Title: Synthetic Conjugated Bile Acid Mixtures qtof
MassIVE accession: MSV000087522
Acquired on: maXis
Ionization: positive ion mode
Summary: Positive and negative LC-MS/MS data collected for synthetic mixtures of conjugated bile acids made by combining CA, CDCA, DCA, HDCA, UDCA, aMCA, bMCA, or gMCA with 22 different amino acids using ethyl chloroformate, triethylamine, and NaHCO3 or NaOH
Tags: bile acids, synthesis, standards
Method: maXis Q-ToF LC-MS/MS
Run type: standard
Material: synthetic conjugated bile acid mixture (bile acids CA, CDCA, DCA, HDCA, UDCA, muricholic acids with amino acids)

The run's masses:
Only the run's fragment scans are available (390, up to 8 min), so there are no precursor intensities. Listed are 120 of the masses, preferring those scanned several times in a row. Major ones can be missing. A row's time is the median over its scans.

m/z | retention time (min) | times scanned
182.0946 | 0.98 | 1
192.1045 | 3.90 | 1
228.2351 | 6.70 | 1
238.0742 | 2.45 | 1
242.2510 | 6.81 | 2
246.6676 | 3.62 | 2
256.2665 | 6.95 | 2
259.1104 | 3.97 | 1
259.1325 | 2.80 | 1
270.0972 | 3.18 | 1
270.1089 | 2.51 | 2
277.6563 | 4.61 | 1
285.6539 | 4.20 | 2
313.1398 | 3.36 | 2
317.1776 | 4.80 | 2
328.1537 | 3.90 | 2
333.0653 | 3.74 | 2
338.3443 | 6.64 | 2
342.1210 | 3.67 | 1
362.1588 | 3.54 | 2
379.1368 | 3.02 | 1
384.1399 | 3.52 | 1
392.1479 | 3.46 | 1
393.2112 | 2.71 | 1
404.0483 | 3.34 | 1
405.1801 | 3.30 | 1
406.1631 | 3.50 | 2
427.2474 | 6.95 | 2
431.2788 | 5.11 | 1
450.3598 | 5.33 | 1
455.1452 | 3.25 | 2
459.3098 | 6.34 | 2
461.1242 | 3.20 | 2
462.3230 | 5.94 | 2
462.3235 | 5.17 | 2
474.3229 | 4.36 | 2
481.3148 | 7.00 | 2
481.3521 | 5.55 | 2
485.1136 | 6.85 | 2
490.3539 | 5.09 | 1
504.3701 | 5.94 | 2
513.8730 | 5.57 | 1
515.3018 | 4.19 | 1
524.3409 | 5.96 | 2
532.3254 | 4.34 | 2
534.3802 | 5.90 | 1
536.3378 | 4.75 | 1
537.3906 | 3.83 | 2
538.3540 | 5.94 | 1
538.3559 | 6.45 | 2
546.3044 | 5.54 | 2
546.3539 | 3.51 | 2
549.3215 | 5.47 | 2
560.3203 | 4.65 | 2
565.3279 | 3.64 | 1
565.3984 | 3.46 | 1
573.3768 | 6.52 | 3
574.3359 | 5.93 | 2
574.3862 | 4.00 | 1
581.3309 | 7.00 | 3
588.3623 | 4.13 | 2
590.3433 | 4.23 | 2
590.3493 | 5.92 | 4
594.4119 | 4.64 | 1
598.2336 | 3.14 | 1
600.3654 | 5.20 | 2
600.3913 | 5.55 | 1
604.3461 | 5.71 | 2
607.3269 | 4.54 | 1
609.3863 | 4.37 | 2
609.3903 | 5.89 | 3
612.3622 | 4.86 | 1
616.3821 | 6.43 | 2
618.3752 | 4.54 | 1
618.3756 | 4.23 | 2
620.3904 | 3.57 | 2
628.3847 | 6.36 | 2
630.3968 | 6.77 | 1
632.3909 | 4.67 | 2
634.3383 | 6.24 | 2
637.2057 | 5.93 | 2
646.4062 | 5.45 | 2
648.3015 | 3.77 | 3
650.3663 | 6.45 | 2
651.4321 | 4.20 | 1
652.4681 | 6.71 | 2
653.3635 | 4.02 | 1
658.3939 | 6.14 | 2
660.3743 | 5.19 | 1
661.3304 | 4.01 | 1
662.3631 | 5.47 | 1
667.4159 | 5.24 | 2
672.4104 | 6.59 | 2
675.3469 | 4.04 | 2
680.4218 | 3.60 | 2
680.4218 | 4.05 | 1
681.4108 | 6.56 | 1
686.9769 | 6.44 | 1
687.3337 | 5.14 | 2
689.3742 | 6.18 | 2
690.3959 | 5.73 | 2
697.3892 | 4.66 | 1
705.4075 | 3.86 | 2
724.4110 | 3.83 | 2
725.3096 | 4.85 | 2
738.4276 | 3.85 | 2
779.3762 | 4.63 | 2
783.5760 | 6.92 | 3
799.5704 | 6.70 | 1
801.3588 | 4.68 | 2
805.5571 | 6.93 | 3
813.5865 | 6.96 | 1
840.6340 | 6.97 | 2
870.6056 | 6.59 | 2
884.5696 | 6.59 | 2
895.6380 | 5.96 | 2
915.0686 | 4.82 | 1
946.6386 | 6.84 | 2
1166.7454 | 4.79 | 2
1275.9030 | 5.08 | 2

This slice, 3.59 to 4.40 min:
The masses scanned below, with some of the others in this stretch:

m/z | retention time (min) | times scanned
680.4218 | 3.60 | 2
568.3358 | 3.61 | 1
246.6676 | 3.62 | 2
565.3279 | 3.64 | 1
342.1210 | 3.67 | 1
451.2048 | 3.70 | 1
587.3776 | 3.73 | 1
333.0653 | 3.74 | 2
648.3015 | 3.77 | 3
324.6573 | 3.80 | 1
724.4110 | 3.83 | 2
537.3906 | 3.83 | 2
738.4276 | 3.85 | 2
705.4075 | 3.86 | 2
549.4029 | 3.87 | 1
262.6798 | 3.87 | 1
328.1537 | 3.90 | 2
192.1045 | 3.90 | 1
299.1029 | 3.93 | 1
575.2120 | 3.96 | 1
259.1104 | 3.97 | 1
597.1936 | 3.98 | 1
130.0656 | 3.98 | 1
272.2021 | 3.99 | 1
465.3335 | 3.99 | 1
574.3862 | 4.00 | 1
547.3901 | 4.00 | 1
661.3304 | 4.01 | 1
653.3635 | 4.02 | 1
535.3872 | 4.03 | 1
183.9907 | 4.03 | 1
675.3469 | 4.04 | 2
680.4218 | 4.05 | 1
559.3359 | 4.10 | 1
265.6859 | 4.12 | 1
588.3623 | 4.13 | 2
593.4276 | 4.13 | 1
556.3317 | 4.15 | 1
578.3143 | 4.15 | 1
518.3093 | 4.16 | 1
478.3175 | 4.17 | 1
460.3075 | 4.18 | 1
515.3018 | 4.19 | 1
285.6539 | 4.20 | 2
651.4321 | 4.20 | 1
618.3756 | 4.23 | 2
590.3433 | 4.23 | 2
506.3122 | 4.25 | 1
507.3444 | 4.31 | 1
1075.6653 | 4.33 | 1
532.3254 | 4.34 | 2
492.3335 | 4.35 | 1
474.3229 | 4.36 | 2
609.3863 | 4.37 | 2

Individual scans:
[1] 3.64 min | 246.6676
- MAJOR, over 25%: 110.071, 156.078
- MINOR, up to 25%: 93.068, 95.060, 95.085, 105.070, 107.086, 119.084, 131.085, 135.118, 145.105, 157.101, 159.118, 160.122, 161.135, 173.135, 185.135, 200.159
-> No confident formula. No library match.

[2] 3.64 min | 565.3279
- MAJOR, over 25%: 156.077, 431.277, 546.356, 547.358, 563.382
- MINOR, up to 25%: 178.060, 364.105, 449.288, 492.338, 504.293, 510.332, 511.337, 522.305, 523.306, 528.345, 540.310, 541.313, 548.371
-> Ion formula probably C31H46N2NaO6+. This ion alone may not settle the call. Much of the strong signal is not assigned to this ion.

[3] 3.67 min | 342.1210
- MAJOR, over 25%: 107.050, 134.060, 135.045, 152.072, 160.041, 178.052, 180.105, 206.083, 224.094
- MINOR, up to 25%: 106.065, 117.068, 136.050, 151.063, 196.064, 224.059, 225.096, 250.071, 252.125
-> Assigned ions: 224.094 C11H14NO4+, 178.052 C9H8NO3+, 152.072 C8H10NO2+, 135.045 C8H7O2+. Likely formula C15H19NO8 ([M+H]+, ion C15H20NO8+).

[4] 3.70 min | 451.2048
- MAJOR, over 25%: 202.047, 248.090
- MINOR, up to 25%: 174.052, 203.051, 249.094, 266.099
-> Tentative formulas, best first: C26H31N2O3S+ 0.09. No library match.

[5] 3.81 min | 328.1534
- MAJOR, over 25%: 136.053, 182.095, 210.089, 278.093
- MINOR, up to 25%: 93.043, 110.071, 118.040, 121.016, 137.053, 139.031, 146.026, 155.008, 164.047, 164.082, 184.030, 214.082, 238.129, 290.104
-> Mass differences fit C6H10O4 to 182.095. No confident formula. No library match.

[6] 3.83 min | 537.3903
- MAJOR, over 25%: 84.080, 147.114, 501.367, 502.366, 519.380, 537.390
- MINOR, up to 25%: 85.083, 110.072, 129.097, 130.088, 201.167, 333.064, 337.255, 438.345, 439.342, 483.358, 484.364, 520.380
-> Mass differences fit H2O to 519.380, 3 H2O to 483.358. Fragment formulas: 519.380 C30H51N2O5+, 501.367 C30H49N2O4+, 484.364 C27H50NO6+, 147.114 C6H15N2O2+. Likely formula C30H52N2O6 ([M+H]+, ion C30H53N2O6+).

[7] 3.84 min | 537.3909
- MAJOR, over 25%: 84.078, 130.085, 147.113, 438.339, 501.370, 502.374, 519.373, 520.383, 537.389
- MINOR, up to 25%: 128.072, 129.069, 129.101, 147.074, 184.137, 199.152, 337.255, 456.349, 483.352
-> Mass differences fit 2 H2O to 501.370. Fragments: 501.370 C30H49N2O4+, 147.113 C6H15N2O2+. Likely formula C30H52N2O6 ([M+H]+, ion C30H53N2O6+).

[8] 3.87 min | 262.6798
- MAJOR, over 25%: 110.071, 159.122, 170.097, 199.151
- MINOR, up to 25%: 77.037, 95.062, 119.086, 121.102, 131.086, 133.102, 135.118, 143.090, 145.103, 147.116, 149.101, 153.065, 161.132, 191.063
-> No confident formula. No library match.

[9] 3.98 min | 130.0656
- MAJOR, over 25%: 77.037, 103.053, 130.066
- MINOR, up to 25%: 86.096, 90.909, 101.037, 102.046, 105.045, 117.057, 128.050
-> Ion formula probably C9H8N+. The call may need more than this one scan.

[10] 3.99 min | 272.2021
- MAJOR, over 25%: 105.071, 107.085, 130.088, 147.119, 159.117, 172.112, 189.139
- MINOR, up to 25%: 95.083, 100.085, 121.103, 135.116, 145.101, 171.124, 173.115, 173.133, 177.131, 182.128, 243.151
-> Peaks explained: 172.112 C12H14N+, 159.117 C12H15+, 147.119 C11H15+, 121.103 C9H13+, 107.085 C8H11+, 105.071 C8H9+. Ion formula probably C18H26NO+. Much of the strong signal is not assigned to this ion.

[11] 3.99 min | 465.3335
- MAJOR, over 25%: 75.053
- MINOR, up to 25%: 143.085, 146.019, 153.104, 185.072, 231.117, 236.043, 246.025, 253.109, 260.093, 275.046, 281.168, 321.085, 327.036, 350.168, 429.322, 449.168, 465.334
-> By mass alone: 153.104 C8H13N2O+. No confident formula. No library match.

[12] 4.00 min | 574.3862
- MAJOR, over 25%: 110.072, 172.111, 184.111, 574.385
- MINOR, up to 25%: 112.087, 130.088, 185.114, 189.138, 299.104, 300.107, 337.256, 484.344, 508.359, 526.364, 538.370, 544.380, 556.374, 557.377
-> Peaks explained: 526.364 C31H48N3O4+, 299.104 C16H15N2O4+, 110.072 C5H8N3+. Likely formula C32H51N3O6 ([M+H]+, ion C32H52N3O6+). Class: Steroids and steroid derivatives.

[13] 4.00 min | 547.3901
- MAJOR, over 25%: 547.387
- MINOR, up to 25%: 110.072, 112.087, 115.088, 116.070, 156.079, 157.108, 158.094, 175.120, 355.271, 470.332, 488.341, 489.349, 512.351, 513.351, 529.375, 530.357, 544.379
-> Assigned ions: 512.351 C30H46N3O4+, 175.120 C6H15N4O2+, 116.070 C5H10NO2+. Composition C30H51N4O5+; not identified further.

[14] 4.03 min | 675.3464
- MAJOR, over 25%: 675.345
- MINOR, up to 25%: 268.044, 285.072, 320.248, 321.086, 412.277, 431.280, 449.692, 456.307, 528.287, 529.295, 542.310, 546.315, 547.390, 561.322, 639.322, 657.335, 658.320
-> Mass differences fit NH3 to 658.320, H2O to 657.335. Tentative formulas, best first: C34H51N4O8S+ 0.09. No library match.

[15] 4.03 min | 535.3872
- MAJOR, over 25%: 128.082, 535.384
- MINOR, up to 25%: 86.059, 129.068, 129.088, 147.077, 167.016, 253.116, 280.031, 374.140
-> Ion formula probably C29H51N4O5+. This scan alone may not settle the call.

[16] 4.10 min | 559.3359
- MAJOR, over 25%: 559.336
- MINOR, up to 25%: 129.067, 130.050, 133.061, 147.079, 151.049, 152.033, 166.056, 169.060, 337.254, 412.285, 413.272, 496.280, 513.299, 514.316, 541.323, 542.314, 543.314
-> Likely formula C29H48N2O7 ([M+Na]+, ion C29H48N2NaO7+). Class: Steroids and steroid derivatives.

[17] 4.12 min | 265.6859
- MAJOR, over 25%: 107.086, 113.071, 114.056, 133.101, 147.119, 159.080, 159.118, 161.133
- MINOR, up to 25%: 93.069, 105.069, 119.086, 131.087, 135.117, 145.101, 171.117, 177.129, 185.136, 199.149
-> No confident formula. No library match.

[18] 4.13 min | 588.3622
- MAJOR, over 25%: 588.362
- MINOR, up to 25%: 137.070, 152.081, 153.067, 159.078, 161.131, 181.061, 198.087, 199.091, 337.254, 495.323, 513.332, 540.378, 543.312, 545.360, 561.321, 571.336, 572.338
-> Peaks explained: 571.336 C30H48N2NaO7+, 198.087 C6H13N3NaO3+, 181.061 C8H9N2O3+. Likely formula C30H51N3O7 ([M+Na]+, ion C30H51N3NaO7+).

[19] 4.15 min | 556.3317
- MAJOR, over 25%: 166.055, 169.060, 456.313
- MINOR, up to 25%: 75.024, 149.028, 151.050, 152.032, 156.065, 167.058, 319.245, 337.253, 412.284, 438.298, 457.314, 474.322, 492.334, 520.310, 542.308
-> Fragment formulas: 520.310 C29H46NO5S+, 474.322 C28H44NO5+, 456.313 C28H42NO4+, 166.055 C5H12NO3S+, 156.065 C7H10NO3+, 149.028 C5H9O3S+. Likely formula C29H49NO7S ([M+H]+, ion C29H50NO7S+). Class: Steroids and steroid derivatives.
Structure candidates for C29H49NO7S [M+H]+, most likely first:
- CC(CCC(=O)NC(CCS(C)=O)C(=O)O)C1CCC2C3C(O)C(O)C4CC(O)CCC4(C)C3CCC12C (in silico) 18%
- something else 82%

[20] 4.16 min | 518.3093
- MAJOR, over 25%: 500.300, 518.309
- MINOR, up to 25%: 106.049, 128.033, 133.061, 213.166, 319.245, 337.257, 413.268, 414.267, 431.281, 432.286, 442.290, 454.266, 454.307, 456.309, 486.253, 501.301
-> Assigned ions: 500.300 C27H43NNaO6+, 456.309 C26H43NNaO4+, 337.257 C24H33O+, 128.033 C3H7NNaO3+. Likely formula C27H45NO7 ([M+Na]+, ion C27H45NNaO7+). Class: Steroids and steroid derivatives.

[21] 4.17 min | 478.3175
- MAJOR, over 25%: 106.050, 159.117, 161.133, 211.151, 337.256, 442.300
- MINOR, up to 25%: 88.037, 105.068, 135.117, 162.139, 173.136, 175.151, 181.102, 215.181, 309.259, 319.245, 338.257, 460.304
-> Fragments: 337.256 C24H33O+, 106.050 C3H8NO3+. Composition C27H44NO6+; not identified further. Class: Steroids and steroid derivatives.

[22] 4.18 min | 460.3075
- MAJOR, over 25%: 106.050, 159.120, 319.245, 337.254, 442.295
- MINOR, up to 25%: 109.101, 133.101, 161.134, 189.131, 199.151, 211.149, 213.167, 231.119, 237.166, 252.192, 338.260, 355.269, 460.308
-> Assigned product ions: 442.295 C27H40NO4+, 337.254 C24H33O+, 319.245 C24H31+, 106.050 C3H8NO3+. Composition C27H42NO5+; not identified further. Class: Steroids and steroid derivatives.

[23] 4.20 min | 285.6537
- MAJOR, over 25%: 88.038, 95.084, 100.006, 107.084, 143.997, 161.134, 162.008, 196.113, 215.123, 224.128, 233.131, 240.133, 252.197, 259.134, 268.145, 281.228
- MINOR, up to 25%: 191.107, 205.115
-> No confident formula. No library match.

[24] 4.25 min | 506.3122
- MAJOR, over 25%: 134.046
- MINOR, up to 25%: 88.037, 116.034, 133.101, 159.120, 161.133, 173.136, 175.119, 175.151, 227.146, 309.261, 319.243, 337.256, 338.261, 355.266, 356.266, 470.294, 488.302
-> Fragment formulas: 355.266 C24H35O2+, 337.256 C24H33O+, 134.046 C4H8NO4+. Composition C28H44NO7+; not identified further. Class: Steroids and steroid derivatives.

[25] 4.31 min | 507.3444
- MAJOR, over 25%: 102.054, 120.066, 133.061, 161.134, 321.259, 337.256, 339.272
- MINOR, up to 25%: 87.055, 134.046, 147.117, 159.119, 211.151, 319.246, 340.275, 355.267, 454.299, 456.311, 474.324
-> Peaks explained: 339.272 C24H35O+, 133.061 C4H9N2O3+, 120.066 C4H10NO3+, 102.054 C4H8NO2+. Likely formula C28H46N2O6 ([M+H]+, ion C28H47N2O6+). Class: Steroids and steroid derivatives.

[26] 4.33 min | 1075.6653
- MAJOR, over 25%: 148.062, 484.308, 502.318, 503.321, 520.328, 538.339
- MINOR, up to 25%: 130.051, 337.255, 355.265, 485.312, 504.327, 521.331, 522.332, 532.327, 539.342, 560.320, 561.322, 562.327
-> Assigned ions: 502.318 C29H44NO6+, 484.308 C29H42NO5+. Composition C58H95N2O16+; not identified further.

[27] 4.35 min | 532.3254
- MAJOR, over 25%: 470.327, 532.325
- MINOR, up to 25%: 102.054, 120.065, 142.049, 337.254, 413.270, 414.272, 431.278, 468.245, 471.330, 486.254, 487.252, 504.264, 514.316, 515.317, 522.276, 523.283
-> Mass differences fit H2O to 514.316. Peaks explained: 514.316 C28H45NNaO6+, 470.327 C27H45NNaO4+, 431.278 C24H40NaO5+, 337.254 C22H34NaO+, 142.049 C4H9NNaO3+, 120.065 C4H10NO3+. [M+Na]+ of C28H47NO7; probably Thr-CA, CC(O)C(NC(=O)CCC(C)C1CCC2C3C(O)CC4CC(O)CCC4(C)C3CC(O)C12C)C(=O)O or a near isomer. Class: Steroids and steroid derivatives.

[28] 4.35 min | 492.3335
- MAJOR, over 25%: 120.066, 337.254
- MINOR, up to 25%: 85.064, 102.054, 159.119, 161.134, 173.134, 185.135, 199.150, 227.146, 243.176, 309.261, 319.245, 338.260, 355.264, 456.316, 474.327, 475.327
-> Appears at about the same time as scan 27, and the two masses fit one molecule, C28H47NO7, as [M+Na]+ there and [M+H-H2O]+ here. So this ion is probably C28H46NO6+.

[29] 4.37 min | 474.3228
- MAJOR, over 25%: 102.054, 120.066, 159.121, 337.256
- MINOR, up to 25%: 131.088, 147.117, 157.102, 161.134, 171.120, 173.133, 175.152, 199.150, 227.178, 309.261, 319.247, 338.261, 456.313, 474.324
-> Comes out with scan 27, and the two masses fit one molecule, C28H47NO7, as [M+Na]+ there and [M+H-2H2O]+ here. So this ion is probably C28H44NO5+.
Structure candidates for C28H47NO7 [M+H-2H2O]+, most likely first:
- Thr-bMCA, CC(O)C(NC(=O)CCC(C)C1CCC2C3C(O)C(O)C4CC(O)CCC4(C)C3CCC12C)C(=O)O (in silico) 19%
- something else 81%

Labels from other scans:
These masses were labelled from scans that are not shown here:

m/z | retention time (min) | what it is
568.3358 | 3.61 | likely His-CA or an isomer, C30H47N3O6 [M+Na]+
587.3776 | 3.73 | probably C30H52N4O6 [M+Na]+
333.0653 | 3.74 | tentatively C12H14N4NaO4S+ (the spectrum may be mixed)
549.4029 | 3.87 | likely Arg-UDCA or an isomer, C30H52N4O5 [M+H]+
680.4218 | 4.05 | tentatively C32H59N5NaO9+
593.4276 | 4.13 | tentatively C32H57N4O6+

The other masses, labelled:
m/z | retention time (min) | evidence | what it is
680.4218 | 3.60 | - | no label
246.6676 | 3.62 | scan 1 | no label
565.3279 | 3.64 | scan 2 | tentatively C31H46N2NaO6+ (the spectrum may be mixed)
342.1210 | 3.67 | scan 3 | probably C15H19NO8 [M+H]+
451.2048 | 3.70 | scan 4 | no label
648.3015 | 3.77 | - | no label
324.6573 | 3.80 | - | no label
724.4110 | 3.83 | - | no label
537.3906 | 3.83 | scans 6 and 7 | probably C30H52N2O6 [M+H]+
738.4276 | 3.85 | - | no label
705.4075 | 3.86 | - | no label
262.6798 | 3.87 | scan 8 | no label
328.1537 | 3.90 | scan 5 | no label
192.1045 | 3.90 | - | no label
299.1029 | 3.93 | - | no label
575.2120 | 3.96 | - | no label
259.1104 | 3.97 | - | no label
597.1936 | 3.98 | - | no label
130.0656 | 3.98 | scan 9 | tentatively C9H8N+
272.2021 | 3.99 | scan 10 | tentatively C18H26NO+ (the spectrum may be mixed)
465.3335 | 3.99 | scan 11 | no label
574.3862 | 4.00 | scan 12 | probably C32H51N3O6 [M+H]+
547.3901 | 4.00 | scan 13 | C30H51N4O5+
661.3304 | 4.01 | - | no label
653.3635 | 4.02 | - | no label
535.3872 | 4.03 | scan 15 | tentatively C29H51N4O5+
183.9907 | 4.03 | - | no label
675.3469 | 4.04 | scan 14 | no label
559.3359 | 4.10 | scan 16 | probably C29H48N2O7 [M+Na]+
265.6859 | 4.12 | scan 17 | no label
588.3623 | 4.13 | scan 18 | probably C30H51N3O7 [M+Na]+
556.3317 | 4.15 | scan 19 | probably C29H49NO7S [M+H]+
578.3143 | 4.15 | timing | probably [M+Na]+ of the molecule that gives 556.3317 (C29H49NO7S)
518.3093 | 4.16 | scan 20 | probably C27H45NO7 [M+Na]+
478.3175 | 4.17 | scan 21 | C27H44NO6+
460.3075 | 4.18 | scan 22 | C27H42NO5+
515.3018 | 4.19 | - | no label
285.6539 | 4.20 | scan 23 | no label
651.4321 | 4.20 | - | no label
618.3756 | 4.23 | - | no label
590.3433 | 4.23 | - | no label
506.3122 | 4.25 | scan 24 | C28H44NO7+
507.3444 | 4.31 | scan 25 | probably C28H46N2O6 [M+H]+
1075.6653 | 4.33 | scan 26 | C58H95N2O16+
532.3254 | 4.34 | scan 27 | likely Thr-CA or an isomer, C28H47NO7 [M+Na]+
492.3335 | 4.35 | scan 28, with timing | probably [M+H-H2O]+ of the molecule that gives 532.3254 (likely Thr-CA or an isomer)
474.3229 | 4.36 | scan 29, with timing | probably [M+H-2H2O]+ of the molecule that gives 532.3254 (likely Thr-CA or an isomer)
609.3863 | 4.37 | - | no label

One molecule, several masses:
- At 4.15 min, 2 masses probably come from one molecule, C29H49NO7S: 556.3317 [M+H]+ and 578.3143 [M+Na]+.
- At 4.34 min, 3 masses probably come from one molecule, likely Thr-CA or an isomer (C28H47NO7): 532.3254 [M+Na]+, 492.3335 [M+H-H2O]+ and 474.3229 [M+H-2H2O]+.